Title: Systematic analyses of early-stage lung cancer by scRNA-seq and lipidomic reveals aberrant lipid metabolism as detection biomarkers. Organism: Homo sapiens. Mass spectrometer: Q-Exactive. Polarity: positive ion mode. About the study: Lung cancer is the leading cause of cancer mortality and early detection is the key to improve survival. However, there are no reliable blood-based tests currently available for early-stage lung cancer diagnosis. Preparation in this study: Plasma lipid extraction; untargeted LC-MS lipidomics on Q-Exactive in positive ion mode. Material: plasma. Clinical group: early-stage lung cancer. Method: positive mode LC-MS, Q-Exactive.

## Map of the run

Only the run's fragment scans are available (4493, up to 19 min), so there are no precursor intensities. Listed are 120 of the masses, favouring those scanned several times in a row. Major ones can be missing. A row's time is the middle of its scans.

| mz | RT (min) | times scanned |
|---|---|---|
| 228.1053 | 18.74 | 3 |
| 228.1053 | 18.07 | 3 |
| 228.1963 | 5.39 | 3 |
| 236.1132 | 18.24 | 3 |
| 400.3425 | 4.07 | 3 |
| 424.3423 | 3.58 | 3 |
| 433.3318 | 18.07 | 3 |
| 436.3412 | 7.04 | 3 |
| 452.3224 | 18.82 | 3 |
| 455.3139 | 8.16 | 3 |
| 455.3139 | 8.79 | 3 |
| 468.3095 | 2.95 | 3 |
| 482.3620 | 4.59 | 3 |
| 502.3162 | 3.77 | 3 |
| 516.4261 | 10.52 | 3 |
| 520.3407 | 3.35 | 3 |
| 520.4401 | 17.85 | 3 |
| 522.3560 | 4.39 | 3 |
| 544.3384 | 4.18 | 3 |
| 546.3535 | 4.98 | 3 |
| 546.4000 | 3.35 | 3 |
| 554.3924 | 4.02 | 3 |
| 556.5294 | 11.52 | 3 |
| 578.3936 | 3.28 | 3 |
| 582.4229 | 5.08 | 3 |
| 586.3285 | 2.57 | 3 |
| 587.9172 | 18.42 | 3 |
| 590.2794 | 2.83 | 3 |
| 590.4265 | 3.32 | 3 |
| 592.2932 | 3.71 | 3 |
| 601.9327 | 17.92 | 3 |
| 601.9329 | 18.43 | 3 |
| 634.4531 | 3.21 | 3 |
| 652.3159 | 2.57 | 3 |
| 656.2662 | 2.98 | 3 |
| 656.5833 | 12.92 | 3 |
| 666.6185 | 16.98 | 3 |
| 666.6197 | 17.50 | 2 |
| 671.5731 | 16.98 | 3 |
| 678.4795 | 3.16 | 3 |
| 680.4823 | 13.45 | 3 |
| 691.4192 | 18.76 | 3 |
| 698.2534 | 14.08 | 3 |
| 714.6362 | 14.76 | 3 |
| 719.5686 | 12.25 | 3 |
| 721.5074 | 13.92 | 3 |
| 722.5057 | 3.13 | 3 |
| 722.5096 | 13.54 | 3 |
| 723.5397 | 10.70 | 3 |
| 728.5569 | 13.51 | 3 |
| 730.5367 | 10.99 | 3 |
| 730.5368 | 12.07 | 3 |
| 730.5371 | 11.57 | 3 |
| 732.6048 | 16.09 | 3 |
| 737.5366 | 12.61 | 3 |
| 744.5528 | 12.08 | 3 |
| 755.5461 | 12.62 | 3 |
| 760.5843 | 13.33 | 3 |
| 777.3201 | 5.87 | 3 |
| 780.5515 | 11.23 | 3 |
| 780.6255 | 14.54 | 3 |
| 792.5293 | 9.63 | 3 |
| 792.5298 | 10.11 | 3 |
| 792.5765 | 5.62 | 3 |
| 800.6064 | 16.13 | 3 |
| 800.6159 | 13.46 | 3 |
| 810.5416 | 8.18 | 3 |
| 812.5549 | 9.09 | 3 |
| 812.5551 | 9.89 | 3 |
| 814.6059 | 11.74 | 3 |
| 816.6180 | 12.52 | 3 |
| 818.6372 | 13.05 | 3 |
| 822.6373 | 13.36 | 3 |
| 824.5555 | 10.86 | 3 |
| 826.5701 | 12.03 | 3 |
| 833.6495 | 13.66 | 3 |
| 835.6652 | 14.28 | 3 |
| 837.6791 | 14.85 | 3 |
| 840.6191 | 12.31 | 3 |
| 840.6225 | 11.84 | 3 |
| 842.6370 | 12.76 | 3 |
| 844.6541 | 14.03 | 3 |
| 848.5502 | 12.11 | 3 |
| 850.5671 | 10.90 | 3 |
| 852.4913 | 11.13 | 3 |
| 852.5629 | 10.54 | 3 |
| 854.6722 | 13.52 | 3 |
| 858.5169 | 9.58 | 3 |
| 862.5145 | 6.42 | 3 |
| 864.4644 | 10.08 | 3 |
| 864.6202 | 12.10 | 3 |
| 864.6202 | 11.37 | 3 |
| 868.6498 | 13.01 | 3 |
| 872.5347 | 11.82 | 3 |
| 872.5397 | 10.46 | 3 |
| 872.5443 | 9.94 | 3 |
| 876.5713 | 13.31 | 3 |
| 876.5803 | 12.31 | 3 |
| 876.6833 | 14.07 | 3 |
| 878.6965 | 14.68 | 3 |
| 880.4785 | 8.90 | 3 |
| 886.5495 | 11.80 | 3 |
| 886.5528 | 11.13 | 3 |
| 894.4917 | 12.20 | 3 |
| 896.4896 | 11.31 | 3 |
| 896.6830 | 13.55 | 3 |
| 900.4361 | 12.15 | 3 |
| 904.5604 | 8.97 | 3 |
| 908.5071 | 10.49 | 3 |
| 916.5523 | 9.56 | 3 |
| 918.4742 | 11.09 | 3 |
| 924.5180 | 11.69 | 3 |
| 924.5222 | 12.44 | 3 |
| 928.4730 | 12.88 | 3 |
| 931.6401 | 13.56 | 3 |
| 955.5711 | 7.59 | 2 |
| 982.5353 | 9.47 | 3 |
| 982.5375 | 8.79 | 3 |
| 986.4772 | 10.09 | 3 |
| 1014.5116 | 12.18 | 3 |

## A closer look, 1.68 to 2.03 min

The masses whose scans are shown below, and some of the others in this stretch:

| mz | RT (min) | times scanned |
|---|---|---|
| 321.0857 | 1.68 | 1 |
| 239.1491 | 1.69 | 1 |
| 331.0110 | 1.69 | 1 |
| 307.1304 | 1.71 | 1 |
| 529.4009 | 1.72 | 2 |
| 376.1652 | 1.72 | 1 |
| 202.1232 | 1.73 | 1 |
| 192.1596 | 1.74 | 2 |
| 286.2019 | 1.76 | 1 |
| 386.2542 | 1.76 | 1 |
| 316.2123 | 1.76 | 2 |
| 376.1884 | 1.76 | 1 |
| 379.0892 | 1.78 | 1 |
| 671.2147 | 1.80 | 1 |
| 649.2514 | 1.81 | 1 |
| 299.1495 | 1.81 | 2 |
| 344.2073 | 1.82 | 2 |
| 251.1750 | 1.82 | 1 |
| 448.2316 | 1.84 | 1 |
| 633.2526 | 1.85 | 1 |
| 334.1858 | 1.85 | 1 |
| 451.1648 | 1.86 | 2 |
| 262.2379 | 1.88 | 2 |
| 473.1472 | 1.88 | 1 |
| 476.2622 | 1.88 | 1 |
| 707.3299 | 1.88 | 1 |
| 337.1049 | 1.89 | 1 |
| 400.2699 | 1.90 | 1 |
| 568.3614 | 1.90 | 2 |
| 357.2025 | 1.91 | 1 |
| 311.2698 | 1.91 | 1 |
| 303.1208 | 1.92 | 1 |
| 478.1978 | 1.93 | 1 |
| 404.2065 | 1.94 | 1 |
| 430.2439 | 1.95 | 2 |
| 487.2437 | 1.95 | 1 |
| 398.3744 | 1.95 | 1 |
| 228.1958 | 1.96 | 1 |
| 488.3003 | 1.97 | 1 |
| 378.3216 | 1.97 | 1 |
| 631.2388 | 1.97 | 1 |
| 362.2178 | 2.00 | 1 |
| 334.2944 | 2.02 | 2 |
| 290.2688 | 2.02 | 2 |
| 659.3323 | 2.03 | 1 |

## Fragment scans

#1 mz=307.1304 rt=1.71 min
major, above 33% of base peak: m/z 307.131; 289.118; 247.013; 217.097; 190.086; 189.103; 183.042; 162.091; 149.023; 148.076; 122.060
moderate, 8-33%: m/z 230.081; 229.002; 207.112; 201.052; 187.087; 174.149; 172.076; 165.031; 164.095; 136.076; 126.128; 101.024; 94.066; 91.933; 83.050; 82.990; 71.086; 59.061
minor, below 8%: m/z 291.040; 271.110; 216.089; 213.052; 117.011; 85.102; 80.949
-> Best ion formula, uncertain: C15H24KO4+. This ion alone may not settle the call.

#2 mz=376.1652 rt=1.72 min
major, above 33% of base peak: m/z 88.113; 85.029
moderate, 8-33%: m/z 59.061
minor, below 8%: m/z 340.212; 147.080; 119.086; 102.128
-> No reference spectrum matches. Tentative formulas, best first: C22H22N3O3+ 0.31. Fragments with one fitting formula: 102.128 C6H16N+, 88.113 C5H14N+, 85.029 C4H5O2+, 59.061 C2H7N2+.

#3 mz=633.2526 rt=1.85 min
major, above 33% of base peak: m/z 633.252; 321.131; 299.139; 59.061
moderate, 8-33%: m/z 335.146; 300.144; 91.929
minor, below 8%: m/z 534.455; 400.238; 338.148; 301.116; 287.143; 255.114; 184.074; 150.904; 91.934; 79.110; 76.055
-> Best ion formula, uncertain: C33H37N4O9+. This spectrum alone may not be enough to confirm it. Estimated probability 0.52.
Peak assignments: 59.061: C2H7N2+; 255.114: C15H15N2O2+; 301.116: C11H17N4O6+; 633.252: C33H37N4O9+ precursor

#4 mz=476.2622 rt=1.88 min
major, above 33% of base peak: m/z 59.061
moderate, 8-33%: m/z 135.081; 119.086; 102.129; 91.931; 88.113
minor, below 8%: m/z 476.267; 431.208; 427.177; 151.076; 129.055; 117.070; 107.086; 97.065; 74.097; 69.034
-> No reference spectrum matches. No confident formula. Fragments with one fitting formula: 102.129 C6H16N+, 88.113 C5H14N+, 59.061 C2H7N2+.

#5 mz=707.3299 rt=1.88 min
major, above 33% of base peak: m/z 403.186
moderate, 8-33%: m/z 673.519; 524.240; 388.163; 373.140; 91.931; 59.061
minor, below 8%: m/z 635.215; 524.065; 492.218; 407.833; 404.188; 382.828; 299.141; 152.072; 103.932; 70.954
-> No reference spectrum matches. Tentative formulas, best first: C38H48KN6O5+ 0.11. Fragments with one fitting formula: 59.061 C2H7N2+.

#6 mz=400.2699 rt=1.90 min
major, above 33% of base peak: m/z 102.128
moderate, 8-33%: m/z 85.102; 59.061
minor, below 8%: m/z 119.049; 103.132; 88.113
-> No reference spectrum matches. No confident formula. Fragments with one fitting formula: 102.128 C6H16N+, 88.113 C5H14N+, 85.102 C6H13+, 59.061 C2H7N2+.

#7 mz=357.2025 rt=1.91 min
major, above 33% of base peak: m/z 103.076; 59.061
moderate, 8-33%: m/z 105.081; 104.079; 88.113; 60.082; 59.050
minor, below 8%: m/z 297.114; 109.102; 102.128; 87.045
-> Best ion formula, uncertain: C22H29O4+. A better scan would help confirm this. Much of the strong signal is not assigned to this ion.

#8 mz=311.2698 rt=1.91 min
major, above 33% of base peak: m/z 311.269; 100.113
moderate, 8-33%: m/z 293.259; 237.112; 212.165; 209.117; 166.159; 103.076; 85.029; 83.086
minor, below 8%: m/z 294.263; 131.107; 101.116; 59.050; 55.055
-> Best ion formula, uncertain: C18H35N2O2+. Estimated probability 0.59.
Structure candidates for C18H34N2O2 [M+H]+, most likely first: 1,8-diazacycloicosane-9,20-dione, O=C1CCCCCCCCCCC(=O)NCCCCCCN1 (0.41); none of these (0.59)
Peak assignments: 55.055: C4H7+; 59.050: C3H7O+; 83.086: C6H11+; 85.029: C4H5O2+; 100.113: C6H14N+; 103.076: C5H11O2+; 131.107: C7H15O2+ (C11H20N2 lost); 166.159: C11H20N+ (C7H15NO2 lost); 212.165: C12H22NO2+ (C6H13N lost); 293.259: C18H33N2O+ (H2O lost); 311.269: C18H35N2O2+ precursor

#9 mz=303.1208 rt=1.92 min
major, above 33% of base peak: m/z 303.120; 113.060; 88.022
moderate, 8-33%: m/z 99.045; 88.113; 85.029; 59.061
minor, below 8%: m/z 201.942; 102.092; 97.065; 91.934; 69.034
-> Best ion formula, uncertain: C15H20NaO5+. This ion alone may not settle the call. Estimated probability 0.81.
Peak assignments: 69.034: C4H5O+; 85.029: C4H5O2+; 97.065: C6H9O+; 99.045: C5H7O2+; 113.060: C6H9O2+ (C9H11NaO3 lost); 303.120: C15H20NaO5+ precursor

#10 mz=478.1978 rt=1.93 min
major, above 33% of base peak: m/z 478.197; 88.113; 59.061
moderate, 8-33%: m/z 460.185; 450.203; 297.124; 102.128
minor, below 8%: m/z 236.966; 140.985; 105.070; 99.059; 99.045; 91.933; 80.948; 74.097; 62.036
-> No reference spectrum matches. Tentative formulas, best first: C26H28N3O6+ 0.39. Precursor loses CO to 450.203. Fragments with one fitting formula: 102.128 C6H16N+, 88.113 C5H14N+, 59.061 C2H7N2+.

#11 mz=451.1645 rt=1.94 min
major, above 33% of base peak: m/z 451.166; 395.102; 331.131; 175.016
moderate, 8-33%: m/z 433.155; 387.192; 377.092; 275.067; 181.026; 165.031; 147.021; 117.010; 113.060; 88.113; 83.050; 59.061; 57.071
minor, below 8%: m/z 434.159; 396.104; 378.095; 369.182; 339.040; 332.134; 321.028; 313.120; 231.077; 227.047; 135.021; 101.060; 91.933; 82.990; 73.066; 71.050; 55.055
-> Best ion formula, uncertain: C19H33O8P2+. Estimated probability 0.61.
Peak assignments: 57.071: C4H9+; 71.050: C4H7O+; 73.066: C4H9O+; 83.050: C5H7O+; 101.060: C5H9O2+; 113.060: C6H9O2+; 135.021: C4H8O3P+; 147.021: C5H8O3P+; 165.031: C5H10O4P+; 175.016: C6H8O4P+; 181.026: C5H10O5P+; 227.047: C10H12O4P+; 231.077: C10H16O4P+; 321.028: C11H15O7P2+ (C8H18O lost); 339.040: C11H17O8P2+ (C8H16 lost); 377.092: C15H23O7P2+ (C4H10O lost); 395.102: C15H25O8P2+ (C4H8 lost); 433.155: C19H31O7P2+ (H2O lost); 451.166: C19H33O8P2+ precursor

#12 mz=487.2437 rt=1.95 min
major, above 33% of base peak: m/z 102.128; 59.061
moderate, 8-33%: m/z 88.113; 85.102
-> Best ion formula, uncertain: C26H40KO6+. This ion alone may not settle the call. Much of the strong signal is not assigned to this ion.

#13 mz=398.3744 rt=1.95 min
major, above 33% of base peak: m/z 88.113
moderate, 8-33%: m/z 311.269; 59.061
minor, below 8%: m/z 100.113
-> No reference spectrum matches. Tentative formulas, best first: C23H48N3O2+ 0.59. Top candidate: [M+H]+ of C23H47N3O2. Assuming C23H48N3O2+: fragment formulas: 311.269 C18H35N2O2+, 100.113 C6H14N+, 88.113 C5H14N+, 59.061 C2H7N2+.

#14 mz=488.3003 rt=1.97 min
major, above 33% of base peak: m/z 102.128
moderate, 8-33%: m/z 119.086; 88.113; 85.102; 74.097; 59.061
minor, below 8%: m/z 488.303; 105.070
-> Tentatively glycocholic acid, CC(CCC(=O)NCC(=O)O)C1CCC2C3C(O)CC4CC(O)CCC4(C)C3CC(O)C12C (C26H43NO6, [M+Na]+). This ion alone may not settle the call. Estimated probability 0.65.
Peak assignments: 74.097: C4H12N+; 85.102: C6H13+; 88.113: C5H14N+; 102.128: C6H16N+; 105.070: C8H9+; 119.086: C9H11+; 488.303: C26H43NNaO6+ precursor

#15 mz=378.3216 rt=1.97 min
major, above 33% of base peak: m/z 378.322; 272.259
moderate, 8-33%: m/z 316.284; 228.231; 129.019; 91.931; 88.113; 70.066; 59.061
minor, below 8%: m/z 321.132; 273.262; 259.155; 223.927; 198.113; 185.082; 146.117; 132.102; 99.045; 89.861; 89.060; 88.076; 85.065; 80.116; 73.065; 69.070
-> [M+H]+ of C20H43NO5; probably CCCCCCCCCCN(CCOCCO)CCOCCOCCO or a near isomer. Estimated probability 0.74. Class: Organonitrogen compounds.
Peak assignments: 70.066: C4H8N+; 73.065: C4H9O+; 88.076: C4H10NO+; 88.113: C5H14N+; 99.045: C5H7O2+; 132.102: C6H14NO2+; 146.117: C7H16NO2+; 228.231: C14H30NO+ (C6H14O4 lost); 272.259: C16H34NO2+ (C4H10O3 lost); 316.284: C18H38NO3+ (C2H6O2 lost); 378.322: C20H44NO5+ precursor

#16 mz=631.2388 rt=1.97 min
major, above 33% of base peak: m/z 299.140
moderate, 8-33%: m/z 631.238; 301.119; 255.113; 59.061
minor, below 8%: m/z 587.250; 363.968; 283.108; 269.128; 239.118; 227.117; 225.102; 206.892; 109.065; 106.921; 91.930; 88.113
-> Likely formula C33H34N4O9 ([M+H]+, ion C33H35N4O9+). A better scan would help confirm this. Estimated probability 0.70.
Peak assignments: 59.061: C2H7N2+; 225.102: C14H13N2O+; 239.118: C15H15N2O+; 255.113: C15H15N2O2+; 301.119: C16H17N2O4+; 587.250: C32H35N4O7+ (CO2 lost); 631.238: C33H35N4O9+ precursor

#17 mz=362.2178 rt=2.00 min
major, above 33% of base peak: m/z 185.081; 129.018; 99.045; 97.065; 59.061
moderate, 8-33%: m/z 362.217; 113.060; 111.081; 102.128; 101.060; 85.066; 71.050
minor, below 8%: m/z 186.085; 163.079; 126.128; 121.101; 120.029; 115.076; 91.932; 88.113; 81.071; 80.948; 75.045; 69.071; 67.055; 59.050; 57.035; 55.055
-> Best ion formula, uncertain: C17H32NO7+. Estimated probability 0.78.
Peak assignments: 57.035: C3H5O+; 59.050: C3H7O+; 67.055: C5H7+; 69.071: C5H9+; 71.050: C4H7O+; 75.045: C3H7O2+; 81.071: C6H9+; 85.066: C5H9O+; 97.065: C6H9O+; 99.045: C5H7O2+; 101.060: C5H9O2+; 111.081: C7H11O+; 113.060: C6H9O2+; 115.076: C6H11O2+; 121.101: C9H13+; 129.018: C5H5O4+; 185.081: C9H13O4+ (C8H19NO3 lost); 362.217: C17H32NO7+ precursor

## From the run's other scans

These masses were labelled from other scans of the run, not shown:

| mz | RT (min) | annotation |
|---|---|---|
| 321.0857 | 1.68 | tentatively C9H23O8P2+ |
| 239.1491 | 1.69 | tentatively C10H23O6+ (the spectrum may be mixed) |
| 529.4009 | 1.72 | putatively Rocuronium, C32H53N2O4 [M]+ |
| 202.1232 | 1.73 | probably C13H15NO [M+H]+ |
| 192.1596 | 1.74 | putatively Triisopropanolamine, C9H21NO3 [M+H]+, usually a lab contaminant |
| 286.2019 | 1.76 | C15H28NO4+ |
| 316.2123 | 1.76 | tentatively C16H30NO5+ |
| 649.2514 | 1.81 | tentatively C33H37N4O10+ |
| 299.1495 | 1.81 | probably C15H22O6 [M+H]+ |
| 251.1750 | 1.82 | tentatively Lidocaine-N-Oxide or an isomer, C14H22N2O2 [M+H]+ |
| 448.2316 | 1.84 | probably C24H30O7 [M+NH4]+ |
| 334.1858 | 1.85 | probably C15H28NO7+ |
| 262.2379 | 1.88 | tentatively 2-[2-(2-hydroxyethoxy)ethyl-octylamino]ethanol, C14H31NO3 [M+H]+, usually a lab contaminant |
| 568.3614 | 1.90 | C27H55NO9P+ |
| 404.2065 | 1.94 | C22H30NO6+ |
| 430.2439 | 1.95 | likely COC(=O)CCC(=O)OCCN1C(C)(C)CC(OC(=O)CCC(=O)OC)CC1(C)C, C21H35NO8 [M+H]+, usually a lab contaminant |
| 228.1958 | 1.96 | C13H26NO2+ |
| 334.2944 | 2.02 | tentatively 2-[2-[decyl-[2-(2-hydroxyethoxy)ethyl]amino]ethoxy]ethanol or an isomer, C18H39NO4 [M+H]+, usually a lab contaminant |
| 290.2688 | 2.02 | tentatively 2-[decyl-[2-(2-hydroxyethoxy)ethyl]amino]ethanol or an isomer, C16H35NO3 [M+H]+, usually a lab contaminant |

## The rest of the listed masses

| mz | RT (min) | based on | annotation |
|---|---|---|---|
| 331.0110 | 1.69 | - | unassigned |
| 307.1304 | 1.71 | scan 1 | tentatively C15H24KO4+ |
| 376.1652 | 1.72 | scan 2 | unassigned |
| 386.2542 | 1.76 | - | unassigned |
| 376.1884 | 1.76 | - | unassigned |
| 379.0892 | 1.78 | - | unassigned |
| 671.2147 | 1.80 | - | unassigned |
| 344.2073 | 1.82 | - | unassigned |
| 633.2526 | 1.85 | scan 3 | tentatively C33H37N4O9+ |
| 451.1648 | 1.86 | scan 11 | tentatively C19H33O8P2+ |
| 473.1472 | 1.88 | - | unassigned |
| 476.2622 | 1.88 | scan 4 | unassigned |
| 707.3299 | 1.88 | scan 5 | unassigned |
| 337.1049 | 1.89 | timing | probably [M+K]+ of the molecule that gives 299.1495 (C15H22O6) |
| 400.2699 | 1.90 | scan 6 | unassigned |
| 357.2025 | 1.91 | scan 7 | tentatively C22H29O4+ (the spectrum may be mixed) |
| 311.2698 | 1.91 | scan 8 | tentatively C18H35N2O2+ |
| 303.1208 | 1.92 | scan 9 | tentatively C15H20NaO5+ |
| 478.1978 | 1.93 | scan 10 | unassigned |
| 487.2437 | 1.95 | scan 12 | tentatively C26H40KO6+ (the spectrum may be mixed) |
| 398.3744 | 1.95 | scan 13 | unassigned |
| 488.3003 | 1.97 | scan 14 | tentatively glycocholic acid, C26H43NO6 [M+Na]+ |
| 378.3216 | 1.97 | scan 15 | likely CCCCCCCCCCN(CCOCCO)CCOCCOCCO or an isomer, C20H43NO5 [M+H]+, usually a lab contaminant |
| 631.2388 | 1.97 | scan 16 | probably C33H34N4O9 [M+H]+ |
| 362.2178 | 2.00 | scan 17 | tentatively C17H32NO7+ |
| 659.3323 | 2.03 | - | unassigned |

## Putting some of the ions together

- At 1.81 min, 2 masses probably come from one molecule, C15H22O6: 299.1495 [M+H]+ and 337.1049 [M+K]+.